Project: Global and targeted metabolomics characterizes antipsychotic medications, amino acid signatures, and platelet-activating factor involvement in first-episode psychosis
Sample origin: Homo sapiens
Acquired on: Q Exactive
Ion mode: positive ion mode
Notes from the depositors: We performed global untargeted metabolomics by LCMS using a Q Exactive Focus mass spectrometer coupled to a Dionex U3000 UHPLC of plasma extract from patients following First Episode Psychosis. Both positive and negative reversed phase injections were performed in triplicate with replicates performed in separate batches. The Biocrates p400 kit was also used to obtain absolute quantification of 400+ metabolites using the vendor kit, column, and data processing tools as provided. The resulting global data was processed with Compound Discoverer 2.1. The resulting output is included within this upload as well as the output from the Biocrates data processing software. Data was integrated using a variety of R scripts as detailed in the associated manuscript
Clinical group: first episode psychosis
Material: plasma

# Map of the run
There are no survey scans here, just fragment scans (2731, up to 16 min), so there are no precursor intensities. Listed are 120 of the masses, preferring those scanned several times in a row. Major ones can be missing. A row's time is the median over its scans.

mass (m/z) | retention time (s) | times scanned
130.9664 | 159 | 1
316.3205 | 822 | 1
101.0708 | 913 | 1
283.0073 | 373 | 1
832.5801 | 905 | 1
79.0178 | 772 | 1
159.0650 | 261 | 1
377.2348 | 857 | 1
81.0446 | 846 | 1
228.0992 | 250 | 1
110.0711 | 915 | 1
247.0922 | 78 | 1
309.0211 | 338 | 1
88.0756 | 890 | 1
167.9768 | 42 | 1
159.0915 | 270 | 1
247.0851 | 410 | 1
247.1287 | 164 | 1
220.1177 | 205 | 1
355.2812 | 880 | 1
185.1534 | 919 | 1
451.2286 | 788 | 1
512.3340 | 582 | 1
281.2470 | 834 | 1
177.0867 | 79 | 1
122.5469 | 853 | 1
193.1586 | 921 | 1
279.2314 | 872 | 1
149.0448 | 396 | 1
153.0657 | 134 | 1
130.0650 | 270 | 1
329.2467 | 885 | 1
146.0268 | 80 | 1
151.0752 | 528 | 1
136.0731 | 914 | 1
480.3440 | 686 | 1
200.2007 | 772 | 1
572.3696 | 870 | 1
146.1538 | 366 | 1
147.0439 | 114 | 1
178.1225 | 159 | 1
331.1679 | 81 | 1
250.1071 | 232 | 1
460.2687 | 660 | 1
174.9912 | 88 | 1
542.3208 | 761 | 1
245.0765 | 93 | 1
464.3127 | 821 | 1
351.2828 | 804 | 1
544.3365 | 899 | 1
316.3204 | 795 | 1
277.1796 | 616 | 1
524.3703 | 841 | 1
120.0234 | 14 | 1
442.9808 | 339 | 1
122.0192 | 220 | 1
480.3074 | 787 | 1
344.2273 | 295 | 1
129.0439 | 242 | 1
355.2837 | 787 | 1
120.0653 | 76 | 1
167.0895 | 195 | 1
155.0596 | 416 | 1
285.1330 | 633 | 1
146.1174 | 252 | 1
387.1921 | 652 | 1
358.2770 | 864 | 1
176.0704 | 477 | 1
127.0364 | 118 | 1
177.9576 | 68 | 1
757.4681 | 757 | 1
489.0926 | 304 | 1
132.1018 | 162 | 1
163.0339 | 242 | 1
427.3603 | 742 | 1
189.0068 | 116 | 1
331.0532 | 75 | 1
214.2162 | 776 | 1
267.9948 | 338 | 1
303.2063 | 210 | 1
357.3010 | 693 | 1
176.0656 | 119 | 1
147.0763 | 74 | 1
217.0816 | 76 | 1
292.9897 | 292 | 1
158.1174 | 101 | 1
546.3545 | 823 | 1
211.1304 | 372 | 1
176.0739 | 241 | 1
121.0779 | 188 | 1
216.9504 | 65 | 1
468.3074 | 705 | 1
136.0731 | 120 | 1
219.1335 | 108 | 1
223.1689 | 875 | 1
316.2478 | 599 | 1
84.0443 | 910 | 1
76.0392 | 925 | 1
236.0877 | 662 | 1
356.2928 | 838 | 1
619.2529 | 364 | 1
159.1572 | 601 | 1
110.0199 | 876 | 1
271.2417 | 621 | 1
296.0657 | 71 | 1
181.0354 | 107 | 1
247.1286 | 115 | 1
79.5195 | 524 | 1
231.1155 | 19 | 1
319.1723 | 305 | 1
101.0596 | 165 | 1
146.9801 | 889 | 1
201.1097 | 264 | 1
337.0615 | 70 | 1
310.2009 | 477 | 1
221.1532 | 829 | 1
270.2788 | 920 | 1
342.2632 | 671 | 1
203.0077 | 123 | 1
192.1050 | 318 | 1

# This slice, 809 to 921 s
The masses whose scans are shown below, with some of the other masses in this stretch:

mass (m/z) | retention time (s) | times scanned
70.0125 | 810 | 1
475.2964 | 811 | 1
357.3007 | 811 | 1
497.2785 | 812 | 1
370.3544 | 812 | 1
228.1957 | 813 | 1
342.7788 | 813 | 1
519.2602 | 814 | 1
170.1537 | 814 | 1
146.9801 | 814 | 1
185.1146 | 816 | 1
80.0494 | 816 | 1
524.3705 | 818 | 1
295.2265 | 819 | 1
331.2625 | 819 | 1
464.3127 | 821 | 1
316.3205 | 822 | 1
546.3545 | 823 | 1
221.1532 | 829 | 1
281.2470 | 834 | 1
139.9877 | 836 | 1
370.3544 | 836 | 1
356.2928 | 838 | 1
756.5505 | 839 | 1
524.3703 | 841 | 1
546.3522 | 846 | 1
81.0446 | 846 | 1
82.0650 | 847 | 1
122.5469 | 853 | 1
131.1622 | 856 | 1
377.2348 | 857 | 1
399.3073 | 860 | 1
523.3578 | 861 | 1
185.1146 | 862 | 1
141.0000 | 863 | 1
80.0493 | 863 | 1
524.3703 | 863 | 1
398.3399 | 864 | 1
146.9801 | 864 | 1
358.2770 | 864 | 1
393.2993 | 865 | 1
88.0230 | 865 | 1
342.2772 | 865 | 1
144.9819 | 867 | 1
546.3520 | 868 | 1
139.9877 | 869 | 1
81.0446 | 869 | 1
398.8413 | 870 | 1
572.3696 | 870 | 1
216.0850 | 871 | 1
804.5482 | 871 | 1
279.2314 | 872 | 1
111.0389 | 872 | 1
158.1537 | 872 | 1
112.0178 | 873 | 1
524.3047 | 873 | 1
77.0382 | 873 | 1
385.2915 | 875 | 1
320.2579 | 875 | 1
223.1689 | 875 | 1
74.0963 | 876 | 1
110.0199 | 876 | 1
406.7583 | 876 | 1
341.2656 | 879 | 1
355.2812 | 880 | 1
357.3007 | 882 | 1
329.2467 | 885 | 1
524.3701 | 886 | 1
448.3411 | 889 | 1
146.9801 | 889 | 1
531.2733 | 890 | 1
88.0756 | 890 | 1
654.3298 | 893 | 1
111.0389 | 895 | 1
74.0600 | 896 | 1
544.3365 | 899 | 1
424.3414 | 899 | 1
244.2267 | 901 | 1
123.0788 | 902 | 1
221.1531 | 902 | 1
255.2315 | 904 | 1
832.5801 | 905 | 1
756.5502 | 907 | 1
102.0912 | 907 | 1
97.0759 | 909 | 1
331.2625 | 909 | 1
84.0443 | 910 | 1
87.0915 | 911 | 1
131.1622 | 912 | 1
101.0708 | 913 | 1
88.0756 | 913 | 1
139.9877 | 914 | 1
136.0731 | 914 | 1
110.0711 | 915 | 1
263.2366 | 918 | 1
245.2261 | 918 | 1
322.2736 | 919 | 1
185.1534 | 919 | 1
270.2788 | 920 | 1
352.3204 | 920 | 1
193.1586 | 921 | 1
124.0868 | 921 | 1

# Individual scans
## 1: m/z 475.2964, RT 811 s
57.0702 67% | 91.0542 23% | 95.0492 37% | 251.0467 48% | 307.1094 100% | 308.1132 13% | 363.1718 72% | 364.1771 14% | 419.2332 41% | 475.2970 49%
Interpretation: Losses from the precursor: C4H8 to 419.2332. [M+H]+ of C28H43O4P; best candidate, uncertain: bis(2,4-ditert-butylphenyl) hydrogen phosphate, CC(C)(C)c1ccc(OP(=O)(O)Oc2ccc(C(C)(C)C)cc2C(C)(C)C)c(C(C)(C)C)c1. Class: Organic phosphoric acids and derivatives.
Chance of each structure for C28H43O4P [M+H]+: 61% bis(2,4-ditert-butylphenyl) hydrogen phosphate, CC(C)(C)c1ccc(OP(=O)(O)Oc2ccc(C(C)(C)C)cc2C(C)(C)C)c(C(C)(C)C)c1 | 5% CC(C)(C)CC(C)(C)c1ccc(OP(=O)(O)Oc2ccc(C(C)(C)CC(C)(C)C)cc2)cc1 | 34% something else

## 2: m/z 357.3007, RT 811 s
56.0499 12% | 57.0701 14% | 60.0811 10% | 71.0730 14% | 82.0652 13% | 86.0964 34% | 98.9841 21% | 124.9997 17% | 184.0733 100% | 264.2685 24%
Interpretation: Small ions: 86.0964 C5H12N+, 82.0652 C5H8N+, 60.0811 C3H10N+, 57.0701 C4H9+, 56.0499 C3H6N+. Formula: undetermined. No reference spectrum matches.

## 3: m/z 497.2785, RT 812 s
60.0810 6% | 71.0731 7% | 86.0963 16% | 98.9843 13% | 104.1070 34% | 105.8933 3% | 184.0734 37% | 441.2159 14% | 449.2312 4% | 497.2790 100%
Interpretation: Appears at about the same time as scan 1, and together they fit one molecule, C28H43O4P, as [M+H]+ there and [M+Na]+ here. From this scan alone: Losses from the precursor: C4H8 to 441.2159. Small ions: 104.1070 C5H14NO+, 86.0963 C5H12N+, 60.0810 C3H10N+. Commonly read as 104.1070 (choline), though other structures fit. Formula: undetermined. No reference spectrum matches.

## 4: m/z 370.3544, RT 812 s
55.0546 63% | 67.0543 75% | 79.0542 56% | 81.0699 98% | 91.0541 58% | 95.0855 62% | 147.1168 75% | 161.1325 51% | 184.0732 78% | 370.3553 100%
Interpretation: Small ions: 147.1168 C11H15+, 95.0855 C7H11+, 81.0699 C6H9+, 67.0543 C5H7+, 55.0546 C4H7+. Formula: undetermined. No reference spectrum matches.

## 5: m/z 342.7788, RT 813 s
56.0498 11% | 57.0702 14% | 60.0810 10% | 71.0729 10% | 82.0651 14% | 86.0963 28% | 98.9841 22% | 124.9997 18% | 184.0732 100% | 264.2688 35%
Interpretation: Small ions: 86.0963 C5H12N+, 82.0651 C5H8N+, 60.0810 C3H10N+, 57.0702 C4H9+, 56.0498 C3H6N+. Formula: undetermined. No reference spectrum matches.

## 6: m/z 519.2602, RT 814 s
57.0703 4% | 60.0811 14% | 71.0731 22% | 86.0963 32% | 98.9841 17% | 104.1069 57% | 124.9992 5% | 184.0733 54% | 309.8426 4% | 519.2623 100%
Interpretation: Comes out with scan 1, and the two masses fit one molecule, C28H43O4P, as [M+H]+ there and [M+2Na-H]+ here. From this scan alone: Small ions: 104.1069 C5H14NO+, 86.0963 C5H12N+, 60.0811 C3H10N+, 57.0703 C4H9+. Commonly read as 104.1069 (choline), though other structures fit. Formula: undetermined. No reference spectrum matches.

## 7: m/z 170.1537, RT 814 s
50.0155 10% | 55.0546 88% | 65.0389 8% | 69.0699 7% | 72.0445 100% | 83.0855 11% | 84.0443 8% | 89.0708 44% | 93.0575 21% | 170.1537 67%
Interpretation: Ion C10H20NO+, likely [M+H]+ of C10H19NO; structure open.

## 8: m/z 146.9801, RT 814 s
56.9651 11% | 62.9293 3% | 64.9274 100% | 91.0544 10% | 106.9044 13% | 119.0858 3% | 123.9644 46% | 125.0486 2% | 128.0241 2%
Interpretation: Reads as inorganic or metal-containing ion.

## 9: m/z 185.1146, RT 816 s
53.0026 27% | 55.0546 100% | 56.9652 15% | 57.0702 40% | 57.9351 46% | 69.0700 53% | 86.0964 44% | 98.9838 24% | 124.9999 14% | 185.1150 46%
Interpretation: Small ions: 57.0702 C4H9+. Formula: undetermined. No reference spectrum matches.

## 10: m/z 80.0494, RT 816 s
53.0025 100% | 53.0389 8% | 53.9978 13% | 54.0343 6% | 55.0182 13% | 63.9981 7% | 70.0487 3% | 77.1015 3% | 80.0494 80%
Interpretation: The ion is C5H6N+. This scan alone may not settle the call. Some main peaks are unassigned, so the spectrum may be mixed.

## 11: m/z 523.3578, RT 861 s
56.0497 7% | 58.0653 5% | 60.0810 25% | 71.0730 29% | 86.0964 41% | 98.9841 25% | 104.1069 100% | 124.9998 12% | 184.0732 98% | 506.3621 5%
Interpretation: The ion is C26H53NO7P+. Class: Glycerophospholipids. The selected precursor is its M+1 isotope peak.

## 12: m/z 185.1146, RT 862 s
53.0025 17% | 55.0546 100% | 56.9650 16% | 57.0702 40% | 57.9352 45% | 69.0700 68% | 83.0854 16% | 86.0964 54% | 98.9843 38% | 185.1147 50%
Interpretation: Small ions: 57.0702 C4H9+. Formula: undetermined. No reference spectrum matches.

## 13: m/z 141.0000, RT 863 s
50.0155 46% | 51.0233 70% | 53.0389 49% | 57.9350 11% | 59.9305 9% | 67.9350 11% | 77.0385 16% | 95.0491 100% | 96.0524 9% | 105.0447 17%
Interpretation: The ion is C6H5O2S+. Class: Benzene and substituted derivatives.

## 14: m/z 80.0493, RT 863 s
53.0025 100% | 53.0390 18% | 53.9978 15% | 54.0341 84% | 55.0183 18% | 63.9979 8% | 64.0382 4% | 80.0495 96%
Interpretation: Losses from the precursor: HCN to 53.0390. The ion is C5H6N+.

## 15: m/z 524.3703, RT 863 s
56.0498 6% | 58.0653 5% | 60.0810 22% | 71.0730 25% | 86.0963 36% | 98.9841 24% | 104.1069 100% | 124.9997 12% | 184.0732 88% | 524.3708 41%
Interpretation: Level 3: LPC 18:0 | C26H54NO7P | [M+H]+.

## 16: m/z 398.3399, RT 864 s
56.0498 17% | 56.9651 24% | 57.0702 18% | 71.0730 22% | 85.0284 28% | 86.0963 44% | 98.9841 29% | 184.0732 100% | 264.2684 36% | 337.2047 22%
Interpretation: Small ions: 86.0963 C5H12N+, 85.0284 C4H5O2+, 57.0702 C4H9+, 56.0498 C3H6N+. Formula: undetermined. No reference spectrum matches.

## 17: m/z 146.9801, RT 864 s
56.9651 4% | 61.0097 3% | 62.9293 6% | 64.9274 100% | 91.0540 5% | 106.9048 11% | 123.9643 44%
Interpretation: Reads as inorganic or metal-containing ion.

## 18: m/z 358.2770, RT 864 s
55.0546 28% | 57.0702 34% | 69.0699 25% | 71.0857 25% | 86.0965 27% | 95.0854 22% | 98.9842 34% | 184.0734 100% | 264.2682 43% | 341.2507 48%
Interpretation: Losses from the precursor: NH3 to 341.2507. Small ions: 86.0965 C5H12N+, 71.0857 C5H11+, 69.0699 C5H9+, 57.0702 C4H9+, 55.0546 C4H7+. Formula: undetermined. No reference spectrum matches.

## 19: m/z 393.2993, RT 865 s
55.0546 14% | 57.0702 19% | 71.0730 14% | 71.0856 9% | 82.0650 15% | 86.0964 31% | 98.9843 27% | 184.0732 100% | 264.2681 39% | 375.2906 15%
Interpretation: Small ions: 86.0964 C5H12N+, 82.0650 C5H8N+, 71.0856 C5H11+, 57.0702 C4H9+, 55.0546 C4H7+. Formula: undetermined. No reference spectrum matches.

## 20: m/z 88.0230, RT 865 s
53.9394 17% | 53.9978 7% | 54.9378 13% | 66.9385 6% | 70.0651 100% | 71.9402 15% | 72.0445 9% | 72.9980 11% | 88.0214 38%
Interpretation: Formula: undetermined. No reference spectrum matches.

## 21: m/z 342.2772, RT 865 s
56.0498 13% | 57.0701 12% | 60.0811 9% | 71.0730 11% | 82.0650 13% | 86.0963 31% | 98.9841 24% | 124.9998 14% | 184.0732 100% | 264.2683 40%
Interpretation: Small ions: 86.0963 C5H12N+, 82.0650 C5H8N+, 60.0811 C3H10N+, 57.0701 C4H9+, 56.0498 C3H6N+. Formula: undetermined. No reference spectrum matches.

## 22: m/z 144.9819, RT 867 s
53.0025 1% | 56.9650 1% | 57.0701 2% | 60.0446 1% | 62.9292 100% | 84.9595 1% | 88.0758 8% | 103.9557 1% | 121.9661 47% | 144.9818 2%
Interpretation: Reads as inorganic or metal-containing ion.

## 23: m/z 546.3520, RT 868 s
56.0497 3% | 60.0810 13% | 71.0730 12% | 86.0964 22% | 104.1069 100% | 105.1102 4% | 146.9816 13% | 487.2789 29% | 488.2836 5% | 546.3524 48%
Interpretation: Elutes with scan 15, and the two masses fit one molecule, C26H54NO7P, as [M+H]+ there and [M+Na]+ here. That would make the ion C26H54NNaO7P+.

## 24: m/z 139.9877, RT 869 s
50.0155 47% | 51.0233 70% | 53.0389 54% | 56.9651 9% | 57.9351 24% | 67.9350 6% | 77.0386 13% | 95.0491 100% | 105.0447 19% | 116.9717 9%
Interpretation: Formula: undetermined. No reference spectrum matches.

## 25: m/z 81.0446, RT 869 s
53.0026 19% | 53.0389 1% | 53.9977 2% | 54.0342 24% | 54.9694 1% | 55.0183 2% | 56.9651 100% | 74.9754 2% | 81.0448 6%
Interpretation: Losses from the precursor: HCN to 54.0342. Tentative composition C4H5N2+. Some main peaks are unassigned, so the spectrum may be mixed.

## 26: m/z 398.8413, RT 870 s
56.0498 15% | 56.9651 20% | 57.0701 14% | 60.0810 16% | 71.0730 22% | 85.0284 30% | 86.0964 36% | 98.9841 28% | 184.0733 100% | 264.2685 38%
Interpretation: Small ions: 86.0964 C5H12N+, 85.0284 C4H5O2+, 60.0810 C3H10N+, 57.0701 C4H9+, 56.0498 C3H6N+. Commonly read as 85.0284 (the acylcarnitine marker), though other structures fit. Formula: undetermined. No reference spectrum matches.

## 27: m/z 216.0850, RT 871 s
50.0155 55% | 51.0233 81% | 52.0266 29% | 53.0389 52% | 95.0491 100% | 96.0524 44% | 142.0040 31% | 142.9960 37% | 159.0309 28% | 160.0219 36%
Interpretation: Losses from the precursor: C4H8 to 160.0219. Small ions: 95.0491 C6H7O+, 53.0389 C4H5+, 51.0233 C4H3+. Formula: undetermined. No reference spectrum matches.

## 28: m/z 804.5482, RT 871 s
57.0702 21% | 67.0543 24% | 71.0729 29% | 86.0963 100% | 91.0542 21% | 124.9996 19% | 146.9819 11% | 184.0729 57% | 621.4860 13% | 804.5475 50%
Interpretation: A weak lead: PC 38:7, C46H78NO8P, [M+H]+. This scan alone may not settle the call.

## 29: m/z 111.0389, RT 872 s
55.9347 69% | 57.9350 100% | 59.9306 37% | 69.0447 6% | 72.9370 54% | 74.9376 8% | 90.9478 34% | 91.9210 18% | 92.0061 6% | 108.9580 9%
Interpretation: Reads as inorganic or metal-containing ion.

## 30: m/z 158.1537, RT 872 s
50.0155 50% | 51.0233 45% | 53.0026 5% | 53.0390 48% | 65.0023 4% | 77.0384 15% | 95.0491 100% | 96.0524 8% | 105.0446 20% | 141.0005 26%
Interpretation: Tentative composition C9H20NO+. The call may need more than this one scan.

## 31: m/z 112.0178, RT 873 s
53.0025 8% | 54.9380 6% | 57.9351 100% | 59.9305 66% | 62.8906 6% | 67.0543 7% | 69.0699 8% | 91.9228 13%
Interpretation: Formula: undetermined. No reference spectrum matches.

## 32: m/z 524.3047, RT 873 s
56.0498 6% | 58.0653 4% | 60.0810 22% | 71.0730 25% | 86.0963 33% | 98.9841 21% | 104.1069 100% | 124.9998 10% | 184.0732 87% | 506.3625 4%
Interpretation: Small ions: 104.1069 C5H14NO+, 86.0963 C5H12N+, 60.0810 C3H10N+, 56.0498 C3H6N+. Commonly read as 104.1069 (choline), though other structures fit. Formula: undetermined. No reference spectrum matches.

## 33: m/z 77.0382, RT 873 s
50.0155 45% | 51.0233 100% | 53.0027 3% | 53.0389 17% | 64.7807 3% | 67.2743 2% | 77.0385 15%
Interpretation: [M+H-H2O]+ of C6H6O; best candidate, uncertain: Phenol, Oc1ccccc1.
Chance of each structure for C6H6O [M+H-H2O]+: 67% Phenol, Oc1ccccc1 | 33% something else

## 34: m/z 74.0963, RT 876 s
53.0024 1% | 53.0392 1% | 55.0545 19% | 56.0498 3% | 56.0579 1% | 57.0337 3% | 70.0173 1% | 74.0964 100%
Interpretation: Tentative composition C4H12N+.

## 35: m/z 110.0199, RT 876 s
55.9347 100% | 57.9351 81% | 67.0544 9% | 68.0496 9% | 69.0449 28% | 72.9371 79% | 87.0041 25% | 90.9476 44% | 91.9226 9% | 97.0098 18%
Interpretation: Reads as inorganic or metal-containing ion.

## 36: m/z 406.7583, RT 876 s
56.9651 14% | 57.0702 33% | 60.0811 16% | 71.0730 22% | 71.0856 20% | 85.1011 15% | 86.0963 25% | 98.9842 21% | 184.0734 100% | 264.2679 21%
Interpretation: Small ions: 86.0963 C5H12N+, 85.1011 C6H13+, 71.0856 C5H11+, 60.0811 C3H10N+, 57.0702 C4H9+. Formula: undetermined. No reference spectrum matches.

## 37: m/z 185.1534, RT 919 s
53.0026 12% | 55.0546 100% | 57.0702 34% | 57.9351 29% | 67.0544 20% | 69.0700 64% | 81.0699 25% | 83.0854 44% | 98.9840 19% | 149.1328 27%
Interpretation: The ion is C11H21O2+. Class: Lactones.

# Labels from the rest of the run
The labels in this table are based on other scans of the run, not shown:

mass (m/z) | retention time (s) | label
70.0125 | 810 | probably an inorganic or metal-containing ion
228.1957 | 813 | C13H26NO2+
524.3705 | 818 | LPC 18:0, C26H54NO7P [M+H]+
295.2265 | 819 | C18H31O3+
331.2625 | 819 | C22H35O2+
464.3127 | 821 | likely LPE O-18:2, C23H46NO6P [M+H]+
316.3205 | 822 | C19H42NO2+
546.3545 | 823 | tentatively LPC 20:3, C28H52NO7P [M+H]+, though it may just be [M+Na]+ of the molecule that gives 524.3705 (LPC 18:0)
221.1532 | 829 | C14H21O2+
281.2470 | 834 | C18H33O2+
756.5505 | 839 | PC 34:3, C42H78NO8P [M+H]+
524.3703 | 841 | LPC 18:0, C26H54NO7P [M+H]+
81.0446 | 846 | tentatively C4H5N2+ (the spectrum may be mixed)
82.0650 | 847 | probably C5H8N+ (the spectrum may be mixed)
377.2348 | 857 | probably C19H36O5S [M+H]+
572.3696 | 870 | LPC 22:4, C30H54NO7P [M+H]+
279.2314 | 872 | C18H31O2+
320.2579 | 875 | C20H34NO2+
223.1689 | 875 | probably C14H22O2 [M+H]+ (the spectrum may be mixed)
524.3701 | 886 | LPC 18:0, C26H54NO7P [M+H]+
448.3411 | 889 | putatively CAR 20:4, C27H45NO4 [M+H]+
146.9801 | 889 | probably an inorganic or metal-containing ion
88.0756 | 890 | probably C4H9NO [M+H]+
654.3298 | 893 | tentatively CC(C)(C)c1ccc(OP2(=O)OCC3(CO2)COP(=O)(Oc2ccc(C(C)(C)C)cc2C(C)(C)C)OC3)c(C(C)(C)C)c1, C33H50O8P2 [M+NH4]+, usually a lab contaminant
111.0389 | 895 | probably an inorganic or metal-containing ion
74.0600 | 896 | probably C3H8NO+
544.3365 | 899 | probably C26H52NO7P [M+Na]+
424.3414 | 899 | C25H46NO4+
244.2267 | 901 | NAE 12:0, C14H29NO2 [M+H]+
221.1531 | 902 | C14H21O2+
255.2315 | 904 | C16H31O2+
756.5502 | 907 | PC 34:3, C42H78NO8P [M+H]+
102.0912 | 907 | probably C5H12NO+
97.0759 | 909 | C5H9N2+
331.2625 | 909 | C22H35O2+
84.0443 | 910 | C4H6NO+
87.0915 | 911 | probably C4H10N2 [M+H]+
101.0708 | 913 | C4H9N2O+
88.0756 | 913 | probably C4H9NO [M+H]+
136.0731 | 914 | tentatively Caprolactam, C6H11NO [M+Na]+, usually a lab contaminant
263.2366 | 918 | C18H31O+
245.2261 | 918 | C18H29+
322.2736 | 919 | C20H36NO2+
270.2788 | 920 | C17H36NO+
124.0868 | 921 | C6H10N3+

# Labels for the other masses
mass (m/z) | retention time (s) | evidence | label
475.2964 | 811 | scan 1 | tentatively bis(2,4-ditert-butylphenyl) hydrogen phosphate, C28H43O4P [M+H]+, usually a lab contaminant
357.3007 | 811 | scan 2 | not assigned
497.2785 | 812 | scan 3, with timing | probably [M+Na]+ of the molecule that gives 475.2964 (C28H43O4P), usually a lab contaminant
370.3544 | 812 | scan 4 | not assigned
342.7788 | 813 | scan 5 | not assigned
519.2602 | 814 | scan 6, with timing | probably [M+2Na-H]+ of the molecule that gives 475.2964 (C28H43O4P), usually a lab contaminant
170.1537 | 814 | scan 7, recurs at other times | probably C10H19NO [M+H]+ (perhaps background, or a peak's tail)
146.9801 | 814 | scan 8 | probably an inorganic or metal-containing ion
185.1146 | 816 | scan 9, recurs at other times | not assigned (perhaps background, or a peak's tail)
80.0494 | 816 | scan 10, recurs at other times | probably C5H6N+ (the spectrum may be mixed) (perhaps background, or a peak's tail)
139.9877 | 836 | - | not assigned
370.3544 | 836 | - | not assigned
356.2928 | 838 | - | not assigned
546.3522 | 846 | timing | probably [M+Na]+ of the molecule that gives 524.3703 (LPC 18:0)
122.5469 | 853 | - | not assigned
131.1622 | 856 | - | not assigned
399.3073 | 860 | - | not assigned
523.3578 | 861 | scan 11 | perhaps an isotope peak of C26H53NO7P+
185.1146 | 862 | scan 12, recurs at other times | not assigned (perhaps background, or a peak's tail)
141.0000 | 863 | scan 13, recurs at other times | C6H5O2S+ (perhaps background, or a peak's tail)
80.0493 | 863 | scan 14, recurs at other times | probably C5H6N+ (perhaps background, or a peak's tail)
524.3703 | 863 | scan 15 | LPC 18:0, C26H54NO7P [M+H]+
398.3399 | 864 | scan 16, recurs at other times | not assigned (perhaps background, or a peak's tail)
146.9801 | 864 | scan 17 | probably an inorganic or metal-containing ion
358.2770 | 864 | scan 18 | not assigned
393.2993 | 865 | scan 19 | not assigned
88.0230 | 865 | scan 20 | not assigned
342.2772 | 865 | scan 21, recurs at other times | not assigned (perhaps background, or a peak's tail)
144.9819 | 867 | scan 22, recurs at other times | probably an inorganic or metal-containing ion (perhaps background, or a peak's tail)
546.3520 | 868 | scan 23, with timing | probably [M+Na]+ of the molecule that gives 524.3703 (LPC 18:0)
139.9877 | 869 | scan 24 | not assigned
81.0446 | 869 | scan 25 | tentatively C4H5N2+ (the spectrum may be mixed)
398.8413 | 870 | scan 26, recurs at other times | not assigned (perhaps background, or a peak's tail)
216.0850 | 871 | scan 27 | not assigned
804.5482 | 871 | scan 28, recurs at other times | tentatively PC 38:7, C46H78NO8P [M+H]+ (perhaps background, or a peak's tail)
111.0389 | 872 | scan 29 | probably an inorganic or metal-containing ion
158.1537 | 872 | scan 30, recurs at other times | tentatively C9H20NO+ (perhaps background, or a peak's tail)
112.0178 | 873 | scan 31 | not assigned
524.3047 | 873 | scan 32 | not assigned
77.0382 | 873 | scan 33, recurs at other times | tentatively Phenol, C6H6O [M+H-H2O]+ (perhaps background, or a peak's tail)
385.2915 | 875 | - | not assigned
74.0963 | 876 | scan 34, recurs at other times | tentatively C4H12N+ (perhaps background, or a peak's tail)
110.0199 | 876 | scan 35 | probably an inorganic or metal-containing ion
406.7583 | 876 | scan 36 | not assigned
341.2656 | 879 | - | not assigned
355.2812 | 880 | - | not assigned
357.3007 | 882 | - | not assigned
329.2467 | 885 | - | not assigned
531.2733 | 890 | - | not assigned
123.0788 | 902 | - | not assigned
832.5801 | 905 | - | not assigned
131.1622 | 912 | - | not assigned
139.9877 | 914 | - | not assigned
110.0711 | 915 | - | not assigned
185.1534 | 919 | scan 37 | C11H21O2+
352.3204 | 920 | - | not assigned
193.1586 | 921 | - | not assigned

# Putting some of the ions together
- At 811 s, 3 masses probably come from one molecule, tentatively bis(2,4-ditert-butylphenyl) hydrogen phosphate (C28H43O4P), usually a lab contaminant: 475.2964 [M+H]+, 497.2785 [M+Na]+ and 519.2602 [M+2Na-H]+.
- At 841 s, 2 masses probably come from one molecule, LPC 18:0 (C26H54NO7P): 524.3703 [M+H]+ and 546.3522 [M+Na]+.
- At 863 s, 2 masses probably come from one molecule, LPC 18:0 (C26H54NO7P): 524.3703 [M+H]+ and 546.3520 [M+Na]+.